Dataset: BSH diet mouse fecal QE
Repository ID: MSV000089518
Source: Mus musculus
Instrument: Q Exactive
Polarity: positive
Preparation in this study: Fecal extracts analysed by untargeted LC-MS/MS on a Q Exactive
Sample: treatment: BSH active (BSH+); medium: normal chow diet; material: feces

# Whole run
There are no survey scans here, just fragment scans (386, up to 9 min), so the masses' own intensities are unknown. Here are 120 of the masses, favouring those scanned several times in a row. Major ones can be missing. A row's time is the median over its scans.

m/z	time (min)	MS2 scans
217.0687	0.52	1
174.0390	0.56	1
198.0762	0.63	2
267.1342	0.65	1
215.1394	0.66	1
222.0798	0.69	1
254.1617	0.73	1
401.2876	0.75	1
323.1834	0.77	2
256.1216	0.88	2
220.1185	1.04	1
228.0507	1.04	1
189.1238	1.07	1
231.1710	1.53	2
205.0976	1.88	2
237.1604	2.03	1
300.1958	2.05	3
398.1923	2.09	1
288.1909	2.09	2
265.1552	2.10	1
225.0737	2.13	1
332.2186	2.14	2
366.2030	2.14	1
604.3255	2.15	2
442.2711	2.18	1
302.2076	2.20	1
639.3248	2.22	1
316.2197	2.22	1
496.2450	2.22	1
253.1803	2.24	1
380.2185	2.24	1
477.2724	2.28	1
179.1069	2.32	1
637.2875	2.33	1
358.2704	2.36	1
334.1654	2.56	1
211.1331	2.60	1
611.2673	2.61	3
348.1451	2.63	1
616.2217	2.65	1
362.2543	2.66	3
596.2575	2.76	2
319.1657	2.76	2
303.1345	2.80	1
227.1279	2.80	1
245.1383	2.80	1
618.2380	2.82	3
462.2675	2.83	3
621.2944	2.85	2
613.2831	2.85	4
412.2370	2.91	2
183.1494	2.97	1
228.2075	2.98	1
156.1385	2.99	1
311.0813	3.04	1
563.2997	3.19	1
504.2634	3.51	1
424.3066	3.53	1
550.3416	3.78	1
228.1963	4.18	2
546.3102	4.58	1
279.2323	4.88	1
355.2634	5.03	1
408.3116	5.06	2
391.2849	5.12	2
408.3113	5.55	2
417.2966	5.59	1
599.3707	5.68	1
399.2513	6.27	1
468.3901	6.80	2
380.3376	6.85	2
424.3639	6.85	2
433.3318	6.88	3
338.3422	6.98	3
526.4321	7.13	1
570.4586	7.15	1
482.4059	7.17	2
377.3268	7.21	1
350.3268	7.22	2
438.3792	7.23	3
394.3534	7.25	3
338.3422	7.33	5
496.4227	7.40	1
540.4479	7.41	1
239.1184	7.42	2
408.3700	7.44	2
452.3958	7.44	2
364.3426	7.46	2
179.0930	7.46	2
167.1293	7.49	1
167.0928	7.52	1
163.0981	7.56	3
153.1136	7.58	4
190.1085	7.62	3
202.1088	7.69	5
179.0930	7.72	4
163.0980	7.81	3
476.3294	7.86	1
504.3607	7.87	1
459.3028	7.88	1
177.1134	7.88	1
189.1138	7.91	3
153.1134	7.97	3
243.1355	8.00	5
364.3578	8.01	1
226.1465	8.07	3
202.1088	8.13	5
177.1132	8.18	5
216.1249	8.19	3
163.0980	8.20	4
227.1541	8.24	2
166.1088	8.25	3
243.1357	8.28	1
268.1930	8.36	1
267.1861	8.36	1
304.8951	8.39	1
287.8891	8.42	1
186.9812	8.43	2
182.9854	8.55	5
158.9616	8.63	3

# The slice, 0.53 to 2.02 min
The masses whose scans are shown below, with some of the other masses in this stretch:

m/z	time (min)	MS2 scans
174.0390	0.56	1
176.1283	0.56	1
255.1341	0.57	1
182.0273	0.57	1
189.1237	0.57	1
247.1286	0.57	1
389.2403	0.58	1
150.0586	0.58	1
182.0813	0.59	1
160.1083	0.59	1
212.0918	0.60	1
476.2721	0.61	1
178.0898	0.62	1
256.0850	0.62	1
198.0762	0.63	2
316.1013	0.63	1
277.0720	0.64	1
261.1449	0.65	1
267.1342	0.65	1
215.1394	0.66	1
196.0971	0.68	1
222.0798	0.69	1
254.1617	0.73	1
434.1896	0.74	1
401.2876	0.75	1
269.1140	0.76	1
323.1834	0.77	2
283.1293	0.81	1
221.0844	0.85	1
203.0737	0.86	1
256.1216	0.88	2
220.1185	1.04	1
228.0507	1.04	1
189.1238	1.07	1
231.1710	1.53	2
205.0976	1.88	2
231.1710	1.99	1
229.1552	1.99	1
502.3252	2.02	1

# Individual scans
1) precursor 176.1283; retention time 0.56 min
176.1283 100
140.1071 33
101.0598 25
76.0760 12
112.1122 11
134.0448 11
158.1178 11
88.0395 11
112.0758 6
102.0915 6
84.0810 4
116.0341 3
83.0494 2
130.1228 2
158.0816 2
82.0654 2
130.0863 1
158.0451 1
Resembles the [M+H]+ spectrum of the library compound (CC(CO)NCCCC(=O)O, m/z 162.1125); the precursor differs by +CH2. Formula C8H17NO3, [M+H]+. The link is tentative.
Annotated peaks: 76.0760 = C3H10NO+; 83.0494 = C5H7O+; 101.0598 = C5H9O2+ (C3H9NO lost); 102.0915 = C5H12NO+ (C3H6O2 lost); 112.1122 = C7H14N+ (CH2O2 + H2O lost); 140.1071 = C8H14NO+ (2 H2O lost); 158.1178 = C8H16NO2+ (H2O lost); 176.1283 = precursor

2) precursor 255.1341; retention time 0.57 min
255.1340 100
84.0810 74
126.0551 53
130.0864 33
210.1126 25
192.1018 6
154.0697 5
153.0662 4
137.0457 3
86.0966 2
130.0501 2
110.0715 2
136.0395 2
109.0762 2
C12H19N2O4+; most likely C12H18N2O4 as [M+H]+. No structure assigned. Confidence 0.71. Likely class: Carboxylic acids and derivatives.
Structure candidates, most likely first: NC(CCCC[n+]1cc(O)cc(CO)c1)C(=O)O as [M]+ (12%); Pyridosine, Cc1cc(=O)c(O)cn1CCCCC(N)C(=O)O as [M+H]+ (10%); Cc1c(O)c(=O)ccn1CCCCC(N)C(=O)O as [M+H]+ (4%); other (74%)
Annotated peaks: 84.0810 = C5H10N+; 126.0551 = C6H8NO2+; 130.0864 = C6H12NO2+; 153.0662 = C7H9N2O2+; 192.1018 = C11H14NO2+ (CH5NO2 lost); 210.1126 = C11H16NO3+ (CH3NO lost); 255.1340 = precursor

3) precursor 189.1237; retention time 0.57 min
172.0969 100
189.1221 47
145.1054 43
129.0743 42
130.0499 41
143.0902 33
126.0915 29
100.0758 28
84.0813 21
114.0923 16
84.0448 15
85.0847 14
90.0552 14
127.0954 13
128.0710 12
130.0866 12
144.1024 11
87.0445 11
C8H17N2O3+; most likely C8H16N2O3 as [M+H]+. No structure assigned. Confidence 0.89. Likely class: Carboxylic acids and derivatives.
Annotated peaks: 84.0448 = C4H6NO+; 84.0813 = C5H10N+; 87.0445 = C4H7O2+; 90.0552 = C3H8NO2+ (C5H9NO lost); 100.0758 = C5H10NO+ (C3H7NO2 lost); 114.0923 = C6H12NO+ (C2H5NO2 lost); 126.0915 = C7H12NO+ (CH5NO2 lost); 128.0710 = C6H10NO2+ (C2H7NO lost); 130.0499 = C5H8NO3+ (C3H9N lost); 130.0866 = C6H12NO2+ (C2H5NO lost); 144.1024 = C7H14NO2+ (CH3NO lost); 172.0969 = C8H14NO3+ (NH3 lost); 189.1221 = precursor

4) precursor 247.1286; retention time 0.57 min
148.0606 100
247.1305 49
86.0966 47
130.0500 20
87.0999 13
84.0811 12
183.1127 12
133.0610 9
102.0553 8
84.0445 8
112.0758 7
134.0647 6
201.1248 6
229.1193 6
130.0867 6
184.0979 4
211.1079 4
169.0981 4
C10H19N2O5+; most likely C10H18N2O5 as [M+H]+. No structure assigned. Confidence 0.96. Likely class: Carboxylic acids and derivatives.
Annotated peaks: 84.0445 = C4H6NO+; 84.0811 = C5H10N+; 86.0966 = C5H12N+; 102.0553 = C4H8NO2+; 112.0758 = C6H10NO+; 130.0500 = C5H8NO3+; 130.0867 = C6H12NO2+; 133.0610 = C4H9N2O3+; 148.0606 = C5H10NO4+ (C5H9NO lost); 183.1127 = C9H15N2O2+ (CH2O2 + H2O lost); 184.0979 = C9H14NO3+ (CH5NO2 lost); 211.1079 = C10H15N2O3+ (2 H2O lost); 229.1193 = C10H17N2O4+ (H2O lost); 247.1305 = precursor

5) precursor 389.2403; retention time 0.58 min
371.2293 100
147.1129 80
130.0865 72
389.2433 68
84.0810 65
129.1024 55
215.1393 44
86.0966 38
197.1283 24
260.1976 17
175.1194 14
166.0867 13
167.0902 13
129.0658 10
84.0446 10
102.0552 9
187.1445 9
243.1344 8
Level 3: related to the [M+H]+ ion of glutaminylleucyllysine, CC(C)CC(NC(=O)C(N)CCC(N)=O)C(=O)NC(CCCCN)C(=O)O, with +O -HN (+0.9840 Da). Ion C17H33N4O6+, neutral C17H32N4O6. Suggests NH replaced by O (such as amide to acid). Treat the relationship as a lead only.
Annotated peaks: 84.0446 = C4H6NO+; 84.0810 = C5H10N+; 86.0966 = C5H12N+; 102.0552 = C4H8NO2+; 129.0658 = C5H9N2O2+; 129.1024 = C6H13N2O+; 130.0865 = C6H12NO2+; 147.1129 = C6H15N2O2+; 166.0867 = C9H12NO2+; 175.1194 = C6H15N4O2+; 187.1445 = C9H19N2O2+; 197.1283 = C10H17N2O2+; 215.1393 = C10H19N2O3+; 243.1344 = C11H19N2O4+; 260.1976 = C12H26N3O3+; 371.2293 = C17H31N4O5+ (H2O lost); 389.2433 = precursor

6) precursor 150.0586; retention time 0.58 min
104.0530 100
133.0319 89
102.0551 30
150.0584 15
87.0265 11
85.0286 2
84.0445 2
Ion formula C5H12NO2S+; adduct and structure open. Confidence 1.00. Likely class: Carboxylic acids and derivatives.
Annotated peaks: 87.0265 = C4H7S+ (CH5NO2 lost); 102.0551 = C4H8NO2+ (CH4S lost); 104.0530 = C4H10NS+ (CH2O2 lost); 133.0319 = C5H9O2S+ (NH3 lost); 150.0584 = precursor

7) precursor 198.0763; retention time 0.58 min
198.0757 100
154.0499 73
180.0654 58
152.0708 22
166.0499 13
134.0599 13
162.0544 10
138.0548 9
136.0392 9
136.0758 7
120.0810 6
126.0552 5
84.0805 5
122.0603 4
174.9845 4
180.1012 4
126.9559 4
C9H12NO4+; most likely C9H11NO4 as [M+H]+. No structure assigned. Confidence 0.77.
Structure candidates for C9H11NO4 [M+H]+, most likely first: 2-hydroxyethyl 5-amino-2-hydroxybenzoate, Nc1ccc(O)c(C(=O)OCCO)c1 (11%); CC(O)Nc1c(O)cccc1C(=O)O (in silico) (4%); other (85%)
Annotated peaks: 84.0805 = C5H10N+; 120.0810 = C8H10N+ (CH2O4 lost); 122.0603 = C7H8NO+ (C2H4O3 lost); 126.0552 = C6H8NO2+ (C3H4O2 lost); 134.0599 = C8H8NO+ (CH2O2 + H2O lost); 136.0392 = C7H6NO2+ (C2H6O2 lost); 136.0758 = C8H10NO+ (CH2O3 lost); 138.0548 = C7H8NO2+ (C2H4O2 lost); 152.0708 = C8H10NO2+ (CH2O2 lost); 154.0499 = C7H8NO3+ (C2H4O lost); 162.0544 = C9H8NO2+ (2 H2O lost); 166.0499 = C8H8NO3+ (CH4O lost); 180.0654 = C9H10NO3+ (H2O lost); 198.0757 = precursor

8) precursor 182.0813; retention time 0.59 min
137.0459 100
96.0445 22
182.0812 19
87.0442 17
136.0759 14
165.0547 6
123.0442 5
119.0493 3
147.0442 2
Ion formula C9H12NO3+; adduct and structure open.

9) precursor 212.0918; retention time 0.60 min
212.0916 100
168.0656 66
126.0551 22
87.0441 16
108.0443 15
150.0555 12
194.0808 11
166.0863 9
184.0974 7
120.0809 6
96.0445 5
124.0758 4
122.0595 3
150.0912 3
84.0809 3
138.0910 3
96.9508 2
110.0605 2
Ion formula C10H14NO4+; adduct and structure open. Confidence 0.99.
Structure candidates for C10H13NO4 [M+H]+, most likely first: 4-[2-formyl-5-(hydroxymethyl)pyrrol-1-yl]butanoic acid, O=Cc1ccc(CO)n1CCCC(=O)O (15%); 4-[5-hydroxy-2-(hydroxymethyl)pyridin-1-ium-1-yl]butanoate, O=C([O-])CCC[n+]1cc(O)ccc1CO (8%); 4-(3-hydroxy-2-methyl-4-oxo-1-pyridinyl)butanoic acid, Cc1c(O)c(=O)ccn1CCCC(=O)O (3%); other (74%)
Annotated peaks: 84.0809 = C5H10N+; 87.0441 = C4H7O2+; 96.0445 = C5H6NO+; 108.0443 = C6H6NO+; 120.0809 = C8H10N+ (C2H4O4 lost); 122.0595 = C7H8NO+ (C3H6O3 lost); 124.0758 = C7H10NO+ (C3H4O3 lost); 126.0551 = C6H8NO2+ (C4H6O2 lost); 138.0910 = C8H12NO+ (C2H2O3 lost); 150.0555 = C8H8NO2+ (C2H6O2 lost); 150.0912 = C9H12NO+ (CH2O3 lost); 166.0863 = C9H12NO2+ (CH2O2 lost); 168.0656 = C8H10NO3+ (C2H4O lost); 184.0974 = C9H14NO3+ (CO lost); 194.0808 = C10H12NO3+ (H2O lost); 212.0916 = precursor

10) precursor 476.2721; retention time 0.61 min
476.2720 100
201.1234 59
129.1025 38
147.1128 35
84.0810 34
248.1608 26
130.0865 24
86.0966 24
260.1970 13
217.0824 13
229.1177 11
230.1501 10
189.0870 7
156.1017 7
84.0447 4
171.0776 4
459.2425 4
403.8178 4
C20H38N5O8+; most likely C20H37N5O8 as [M+H]+. No structure assigned. Confidence 0.99. Likely class: Polypeptides.
Structure candidates for C20H37N5O8 [M+H]+, most likely first: CC(C)CC(NC(=O)C(N)CC(=O)O)C(=O)NC(C(=O)NC(CCCCN)C(=O)O)C(C)O (in silico) (11%); CCC(C)C(NC(=O)C(N)CC(=O)O)C(=O)NC(C(=O)NC(CCCCN)C(=O)O)C(C)O (in silico) (6%); other (83%)
Annotated peaks: 84.0447 = C4H6NO+; 84.0810 = C5H10N+; 86.0966 = C5H12N+; 129.1025 = C6H13N2O+; 130.0865 = C6H12NO2+; 147.1128 = C6H15N2O2+; 156.1017 = C8H14NO2+; 171.0776 = C7H11N2O3+; 189.0870 = C7H13N2O4+; 201.1234 = C9H17N2O3+; 217.0824 = C8H13N2O5+; 229.1177 = C10H17N2O4+; 230.1501 = C10H20N3O3+; 248.1608 = C10H22N3O4+; 260.1970 = C12H26N3O3+; 476.2720 = precursor

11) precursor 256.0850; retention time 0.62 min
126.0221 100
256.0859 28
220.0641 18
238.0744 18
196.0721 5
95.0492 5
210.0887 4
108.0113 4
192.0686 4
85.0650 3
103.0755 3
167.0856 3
[M+H]+ of C8H17NO6S, probably CC(C)(CO)C(O)C(=O)NCCS(=O)(=O)O. Confidence 0.74. Likely class: Fatty Acyls.
Structure candidates for C8H17NO6S [M+H]+, most likely first: CC(C)(CO)C(O)C(=O)NCCS(=O)(=O)O (74%); other (26%)
Annotated peaks: 95.0492 = C6H7O+; 126.0221 = C2H8NO3S+; 220.0641 = C8H14NO4S+ (2 H2O lost); 238.0744 = C8H16NO5S+ (H2O lost); 256.0859 = precursor

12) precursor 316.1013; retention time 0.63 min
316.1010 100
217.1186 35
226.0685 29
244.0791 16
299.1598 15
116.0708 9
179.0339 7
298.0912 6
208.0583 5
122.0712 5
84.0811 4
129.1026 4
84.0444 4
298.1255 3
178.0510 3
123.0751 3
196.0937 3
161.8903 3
C11H19NNaO8+; most likely C11H19NO8 as [M+Na]+. No structure assigned. Confidence 0.89. Likely class: Organooxygen compounds.
Structure candidates for C11H19NO8 [M+Na]+, most likely first: N-Acetylmuramic Acid, CC(=O)NC1C(O)OC(CO)C(O)C1OC(C)C(=O)O (45%); other (55%)
Annotated peaks: 84.0444 = C4H6NO+; 84.0811 = C5H10N+; 116.0708 = C5H10NO2+; 178.0510 = C9H8NO3+; 179.0339 = C9H7O4+; 196.0937 = C8H15NNaO3+; 208.0583 = C8H11NNaO4+; 226.0685 = C8H13NNaO5+ (C3H6O3 lost); 244.0791 = C8H15NNaO6+ (C3H4O2 lost); 298.0912 = C11H17NNaO7+ (H2O lost); 316.1010 = precursor

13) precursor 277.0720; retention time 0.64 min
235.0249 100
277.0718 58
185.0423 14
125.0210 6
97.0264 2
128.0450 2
Tentative composition C9H18NaO6S+. Confidence 0.73. Likely class: Organooxygen compounds.
Annotated peaks: 125.0210 = C4H6NaO3+; 185.0423 = C6H10NaO5+ (C3H8OS lost); 235.0249 = C6H12NaO6S+ (C3H6 lost); 277.0718 = precursor

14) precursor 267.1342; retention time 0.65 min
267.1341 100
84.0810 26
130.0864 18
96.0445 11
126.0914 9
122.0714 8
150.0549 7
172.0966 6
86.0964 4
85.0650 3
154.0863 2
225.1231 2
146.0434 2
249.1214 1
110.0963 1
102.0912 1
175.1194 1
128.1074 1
Ion formula C13H19N2O4+; adduct and structure open. Confidence 0.96. Likely class: Carboxylic acids and derivatives.
Structure candidates for C13H18N2O4 [M+H]+, most likely first: CC(=O)NC(CCCCn1ccc(=O)cc1)C(=O)O (in silico) (12%); CC(=O)NC(CCCC[n+]1cccc(O)c1)C(=O)[O-] (in silico) (3%); other (85%)
Annotated peaks: 84.0810 = C5H10N+; 85.0650 = C5H9O+; 86.0964 = C5H12N+; 96.0445 = C5H6NO+; 110.0963 = C7H12N+; 126.0914 = C7H12NO+; 130.0864 = C6H12NO2+; 150.0549 = C8H8NO2+; 154.0863 = C8H12NO2+; 172.0966 = C8H14NO3+ (C5H5NO lost); 225.1231 = C11H17N2O3+ (C2H2O lost); 267.1341 = precursor

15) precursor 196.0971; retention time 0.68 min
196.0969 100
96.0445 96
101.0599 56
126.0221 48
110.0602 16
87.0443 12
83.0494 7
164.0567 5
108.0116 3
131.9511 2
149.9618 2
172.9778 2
Ion formula C10H14NO3+; adduct and structure open. Confidence 0.98.
Structure candidates for C10H13NO3 [M+H]+, most likely first: 5-(4-oxo-1-pyridinyl)pentanoic acid, O=C(O)CCCCn1ccc(=O)cc1 (13%); other (87%)
Annotated peaks: 83.0494 = C5H7O+; 87.0443 = C4H7O2+; 96.0445 = C5H6NO+; 101.0599 = C5H9O2+ (C5H5NO lost); 110.0602 = C6H8NO+ (C4H6O2 lost); 196.0969 = precursor

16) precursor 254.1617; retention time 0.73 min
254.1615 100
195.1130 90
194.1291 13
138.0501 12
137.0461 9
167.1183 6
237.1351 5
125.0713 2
Tentatively Verpacamide A, NC(N)=NCCCC1NC(=O)C2CCCN2C1=O or a related isomer (C11H19N5O2, [M+H]+). Confidence 0.59. Likely class: Carboxylic acids and derivatives.
Annotated peaks: 137.0461 = C5H5N4O+; 167.1183 = C9H15N2O+ (C2H5N3O lost); 194.1291 = C10H16N3O+ (CH4N2O lost); 195.1130 = C10H15N2O2+ (CH5N3 lost); 237.1351 = C11H17N4O2+ (NH3 lost); 254.1615 = precursor

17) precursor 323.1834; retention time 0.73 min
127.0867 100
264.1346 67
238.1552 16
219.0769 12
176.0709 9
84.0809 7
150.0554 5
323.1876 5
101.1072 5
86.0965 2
Tentative composition C14H23N6O3+. Confidence 0.58.
Annotated peaks: 84.0809 = C5H10N+; 101.1072 = C5H13N2+; 127.0867 = C6H11N2O+; 150.0554 = C8H8NO2+; 176.0709 = C10H10NO2+; 219.0769 = C11H11N2O3+; 238.1552 = C12H20N3O2+ (C2H3N3O lost); 264.1346 = C13H18N3O3+ (CH5N3 lost)

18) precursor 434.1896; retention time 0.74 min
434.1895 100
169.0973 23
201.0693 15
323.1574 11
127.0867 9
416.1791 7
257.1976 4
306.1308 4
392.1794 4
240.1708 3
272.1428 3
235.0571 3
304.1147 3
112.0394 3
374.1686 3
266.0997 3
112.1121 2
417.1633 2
C17H32N5O4S2+; most likely C17H31N5O4S2 as [M+H]+. No structure assigned. Confidence 0.86. Likely class: Carboxylic acids and derivatives.
Annotated peaks: 112.0394 = C5H6NO2+; 112.1121 = C7H14N+; 127.0867 = C6H11N2O+; 169.0973 = C8H13N2O2+; 240.1708 = C12H22N3O2+; 257.1976 = C12H25N4O2+; 266.0997 = C9H20N3O2S2+; 272.1428 = C12H22N3O2S+; 304.1147 = C12H22N3O2S2+; 306.1308 = C12H24N3O2S2+; 323.1574 = C12H27N4O2S2+; 374.1686 = C15H28N5O2S2+ (C2H4O2 lost); 392.1794 = C15H30N5O3S2+ (C2H2O lost); 416.1791 = C17H30N5O3S2+ (H2O lost); 417.1633 = C17H29N4O4S2+ (NH3 lost); 434.1895 = precursor

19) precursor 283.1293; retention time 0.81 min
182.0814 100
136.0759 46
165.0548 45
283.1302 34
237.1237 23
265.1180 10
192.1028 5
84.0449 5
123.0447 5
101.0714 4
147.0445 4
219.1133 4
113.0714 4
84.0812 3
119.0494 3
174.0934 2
Tentatively Thr-Tyr, CC(O)C(N)C(=O)NC(Cc1ccc(O)cc1)C(=O)O or a related isomer (C13H18N2O5, [M+H]+). Confidence 0.67. Likely class: Carboxylic acids and derivatives.
Annotated peaks: 84.0449 = C4H6NO+; 101.0714 = C4H9N2O+; 123.0447 = C7H7O2+; 136.0759 = C8H10NO+; 165.0548 = C9H9O3+; 182.0814 = C9H12NO3+; 192.1028 = C11H14NO2+ (C2H5NO3 lost); 237.1237 = C12H17N2O3+ (CH2O2 lost); 265.1180 = C13H17N2O4+ (H2O lost); 283.1302 = precursor

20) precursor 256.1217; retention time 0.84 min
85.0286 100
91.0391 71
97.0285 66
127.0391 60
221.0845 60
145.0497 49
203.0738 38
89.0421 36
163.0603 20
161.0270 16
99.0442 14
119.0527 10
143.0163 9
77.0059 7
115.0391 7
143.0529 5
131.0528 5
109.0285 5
Tentatively IPTG, CC(C)SC1OC(CO)C(O)C(O)C1O (C9H18O5S, [M+NH4]+). Confidence 0.59. Likely class: Organooxygen compounds.
Structure candidates for C9H18O5S [M+NH4]+, most likely first: IPTG, CC(C)SC1OC(CO)C(O)C(O)C1O (59%); 2-(hydroxymethyl)-6-propylsulfanyloxane-3,4,5-triol, CCCSC1OC(CO)C(O)C(O)C1O (11%); CC(C)SC1OC(C(O)CO)C(O)C1O (4%); CCCSC1OC(C(O)CO)C(O)C1O (3%); other (23%)
Annotated peaks: 77.0059 = C2H5OS+; 85.0286 = C4H5O2+; 89.0421 = C4H9S+; 91.0391 = C3H7O3+; 97.0285 = C5H5O2+; 99.0442 = C5H7O2+; 109.0285 = C6H5O2+; 115.0391 = C5H7O3+; 119.0527 = C5H11OS+; 127.0391 = C6H7O3+; 131.0528 = C6H11OS+; 143.0163 = C6H7O2S+; 143.0529 = C7H11OS+; 145.0497 = C6H9O4+; 161.0270 = C6H9O3S+; 163.0603 = C6H11O5+; 203.0738 = C9H15O3S+ (2 H2O + NH3 lost); 221.0845 = C9H17O4S+ (H2O + NH3 lost)

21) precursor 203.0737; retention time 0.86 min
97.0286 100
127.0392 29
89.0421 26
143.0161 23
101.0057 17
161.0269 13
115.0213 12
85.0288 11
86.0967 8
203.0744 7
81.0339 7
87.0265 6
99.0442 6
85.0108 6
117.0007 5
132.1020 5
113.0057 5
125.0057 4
Appears at about the same time as scan 20, and together they fit one molecule, C9H18O5S, as [M+NH4]+ there and [M+H-2H2O]+ here. The ion is then C9H15O3S+.
Structure candidates, most likely first: IPTG, CC(C)SC1OC(CO)C(O)C(O)C1O as [M+H-2H2O]+ (13%); CC(C)SC1C2OCC(O2)C(O)C1O as [M+H-H2O]+ (7%); CC(C)SC1OC(C(O)CO)C(O)C1O as [M+H-2H2O]+ (6%); 6-(hydroxymethyl)-5-propan-2-ylsulfanyloxane-2,3,4-triol, CC(C)SC1C(CO)OC(O)C(O)C1O as [M+H-2H2O]+ (5%); other (69%)
Annotated peaks: 81.0339 = C5H5O+; 85.0108 = C4H5S+; 85.0288 = C4H5O2+; 87.0265 = C4H7S+; 89.0421 = C4H9S+; 97.0286 = C5H5O2+; 99.0442 = C5H7O2+; 101.0057 = C4H5OS+; 113.0057 = C5H5OS+ (C4H10O2 lost); 115.0213 = C5H7OS+ (C4H8O2 lost); 117.0007 = C4H5O2S+ (C5H10O lost); 127.0392 = C6H7O3+ (C3H8S lost); 143.0161 = C6H7O2S+ (C3H8O lost); 161.0269 = C6H9O3S+ (C3H6 lost); 203.0744 = precursor

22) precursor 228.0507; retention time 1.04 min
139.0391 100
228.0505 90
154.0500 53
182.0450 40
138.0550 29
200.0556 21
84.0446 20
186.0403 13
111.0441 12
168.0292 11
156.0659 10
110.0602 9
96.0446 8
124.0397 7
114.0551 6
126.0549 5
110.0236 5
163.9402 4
Ion formula C9H10NO6+; adduct and structure open. Confidence 0.99. Likely class: Carboxylic acids and derivatives.
Annotated peaks: 84.0446 = C4H6NO+; 96.0446 = C5H6NO+; 110.0236 = C5H4NO2+; 110.0602 = C6H8NO+; 111.0441 = C6H7O2+; 114.0551 = C5H8NO2+; 124.0397 = C6H6NO2+; 126.0549 = C6H8NO2+; 138.0550 = C7H8NO2+ (C2H2O4 lost); 139.0391 = C7H7O3+ (C2H3NO3 lost); 154.0500 = C7H8NO3+ (C2H2O3 lost); 156.0659 = C7H10NO3+ (C2O3 lost); 168.0292 = C7H6NO4+ (C2H4O2 lost); 182.0450 = C8H8NO4+ (CH2O2 lost); 186.0403 = C7H8NO5+ (C2H2O lost); 200.0556 = C8H10NO5+ (CO lost); 228.0505 = precursor

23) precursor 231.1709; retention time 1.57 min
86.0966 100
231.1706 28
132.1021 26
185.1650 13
Tentatively H-Ile-Val-OH, CCC(C)C(N)C(=O)NC(C(=O)O)C(C)C or a related isomer (C11H22N2O3, [M+H]+). Confidence 0.50. Likely class: Carboxylic acids and derivatives.
Annotated peaks: 86.0966 = C5H12N+; 132.1021 = C6H14NO2+ (C5H9NO lost); 185.1650 = C10H21N2O+ (CH2O2 lost); 231.1706 = precursor

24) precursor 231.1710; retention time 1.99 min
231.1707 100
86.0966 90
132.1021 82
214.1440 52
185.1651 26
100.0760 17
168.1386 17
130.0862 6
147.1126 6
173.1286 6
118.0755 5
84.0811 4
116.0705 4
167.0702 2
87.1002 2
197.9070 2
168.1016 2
Ion formula C11H23N2O3+; adduct and structure open. Confidence 1.00. Likely class: Carboxylic acids and derivatives.
Annotated peaks: 84.0811 = C5H10N+; 86.0966 = C5H12N+; 100.0760 = C5H10NO+; 116.0705 = C5H10NO2+; 130.0862 = C6H12NO2+; 132.1021 = C6H14NO2+ (C5H9NO lost); 147.1126 = C6H15N2O2+ (C5H8O lost); 168.1386 = C10H18NO+ (CH5NO2 lost); 173.1286 = C8H17N2O2+ (C3H6O lost); 185.1651 = C10H21N2O+ (CH2O2 lost); 214.1440 = C11H20NO3+ (NH3 lost); 231.1707 = precursor

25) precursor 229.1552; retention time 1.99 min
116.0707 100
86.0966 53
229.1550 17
Tentatively H-Ile-Pro-OH, CCC(C)C(N)C(=O)N1CCCC1C(=O)O or a related isomer (C11H20N2O3, [M+H]+). Confidence 0.53. Likely class: Carboxylic acids and derivatives.
Structure candidates for C11H20N2O3 [M+H]+, most likely first: H-Ile-Pro-OH, CCC(C)C(N)C(=O)N1CCCC1C(=O)O (39%); Leucylproline, CC(C)CC(N)C(=O)N1CCCC1C(=O)O (25%); other (36%)
Annotated peaks: 86.0966 = C5H12N+; 116.0707 = C5H10NO2+; 229.1550 = precursor

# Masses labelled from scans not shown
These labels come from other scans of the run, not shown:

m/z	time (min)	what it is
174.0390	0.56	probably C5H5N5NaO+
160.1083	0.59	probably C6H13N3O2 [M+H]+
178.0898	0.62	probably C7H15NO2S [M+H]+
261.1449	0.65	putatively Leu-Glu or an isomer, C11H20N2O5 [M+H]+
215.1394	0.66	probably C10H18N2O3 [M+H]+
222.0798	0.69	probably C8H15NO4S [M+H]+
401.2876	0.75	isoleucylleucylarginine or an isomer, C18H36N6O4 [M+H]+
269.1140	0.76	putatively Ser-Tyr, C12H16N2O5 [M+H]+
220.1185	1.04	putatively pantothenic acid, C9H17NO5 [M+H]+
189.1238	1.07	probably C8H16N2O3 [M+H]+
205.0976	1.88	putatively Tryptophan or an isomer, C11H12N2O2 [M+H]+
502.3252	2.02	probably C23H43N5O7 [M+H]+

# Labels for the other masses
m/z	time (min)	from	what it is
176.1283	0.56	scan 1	probably C8H17NO3 [M+H]+
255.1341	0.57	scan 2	probably C12H18N2O4 [M+H]+
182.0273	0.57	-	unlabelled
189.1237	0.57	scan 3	probably C8H16N2O3 [M+H]+
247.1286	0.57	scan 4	probably C10H18N2O5 [M+H]+
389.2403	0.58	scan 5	probably C17H32N4O6 [M+H]+
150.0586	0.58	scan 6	C5H12NO2S+
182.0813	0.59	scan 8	probably C9H12NO3+
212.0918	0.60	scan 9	C10H14NO4+
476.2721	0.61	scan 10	probably C20H37N5O8 [M+H]+
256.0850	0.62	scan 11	likely CC(C)(CO)C(O)C(=O)NCCS(=O)(=O)O, C8H17NO6S [M+H]+
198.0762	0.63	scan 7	probably C9H11NO4 [M+H]+
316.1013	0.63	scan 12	probably C11H19NO8 [M+Na]+
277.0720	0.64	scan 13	tentatively C9H18NaO6S+
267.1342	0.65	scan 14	C13H19N2O4+
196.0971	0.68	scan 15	C10H14NO3+
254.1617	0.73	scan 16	tentatively Verpacamide A or an isomer, C11H19N5O2 [M+H]+
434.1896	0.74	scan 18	probably C17H31N5O4S2 [M+H]+
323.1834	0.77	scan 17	tentatively C14H23N6O3+
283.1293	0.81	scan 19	tentatively Thr-Tyr or an isomer, C13H18N2O5 [M+H]+
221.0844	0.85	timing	probably [M+H-H2O]+ of the molecule that gives 256.1216 (tentatively IPTG), usually a lab contaminant
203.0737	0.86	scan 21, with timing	probably [M+H-2H2O]+ of the molecule that gives 256.1216 (tentatively IPTG), usually a lab contaminant
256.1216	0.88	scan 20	tentatively IPTG, C9H18O5S [M+NH4]+, usually a lab contaminant
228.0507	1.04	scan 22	C9H10NO6+
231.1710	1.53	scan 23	tentatively H-Ile-Val-OH or an isomer, C11H22N2O3 [M+H]+
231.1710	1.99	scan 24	C11H23N2O3+
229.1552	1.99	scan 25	tentatively H-Ile-Pro-OH or an isomer, C11H20N2O3 [M+H]+

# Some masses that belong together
- At 0.88 min, 3 masses probably come from one molecule, tentatively IPTG (C9H18O5S), usually a lab contaminant: 256.1216 [M+NH4]+, 221.0844 [M+H-H2O]+ and 203.0737 [M+H-2H2O]+.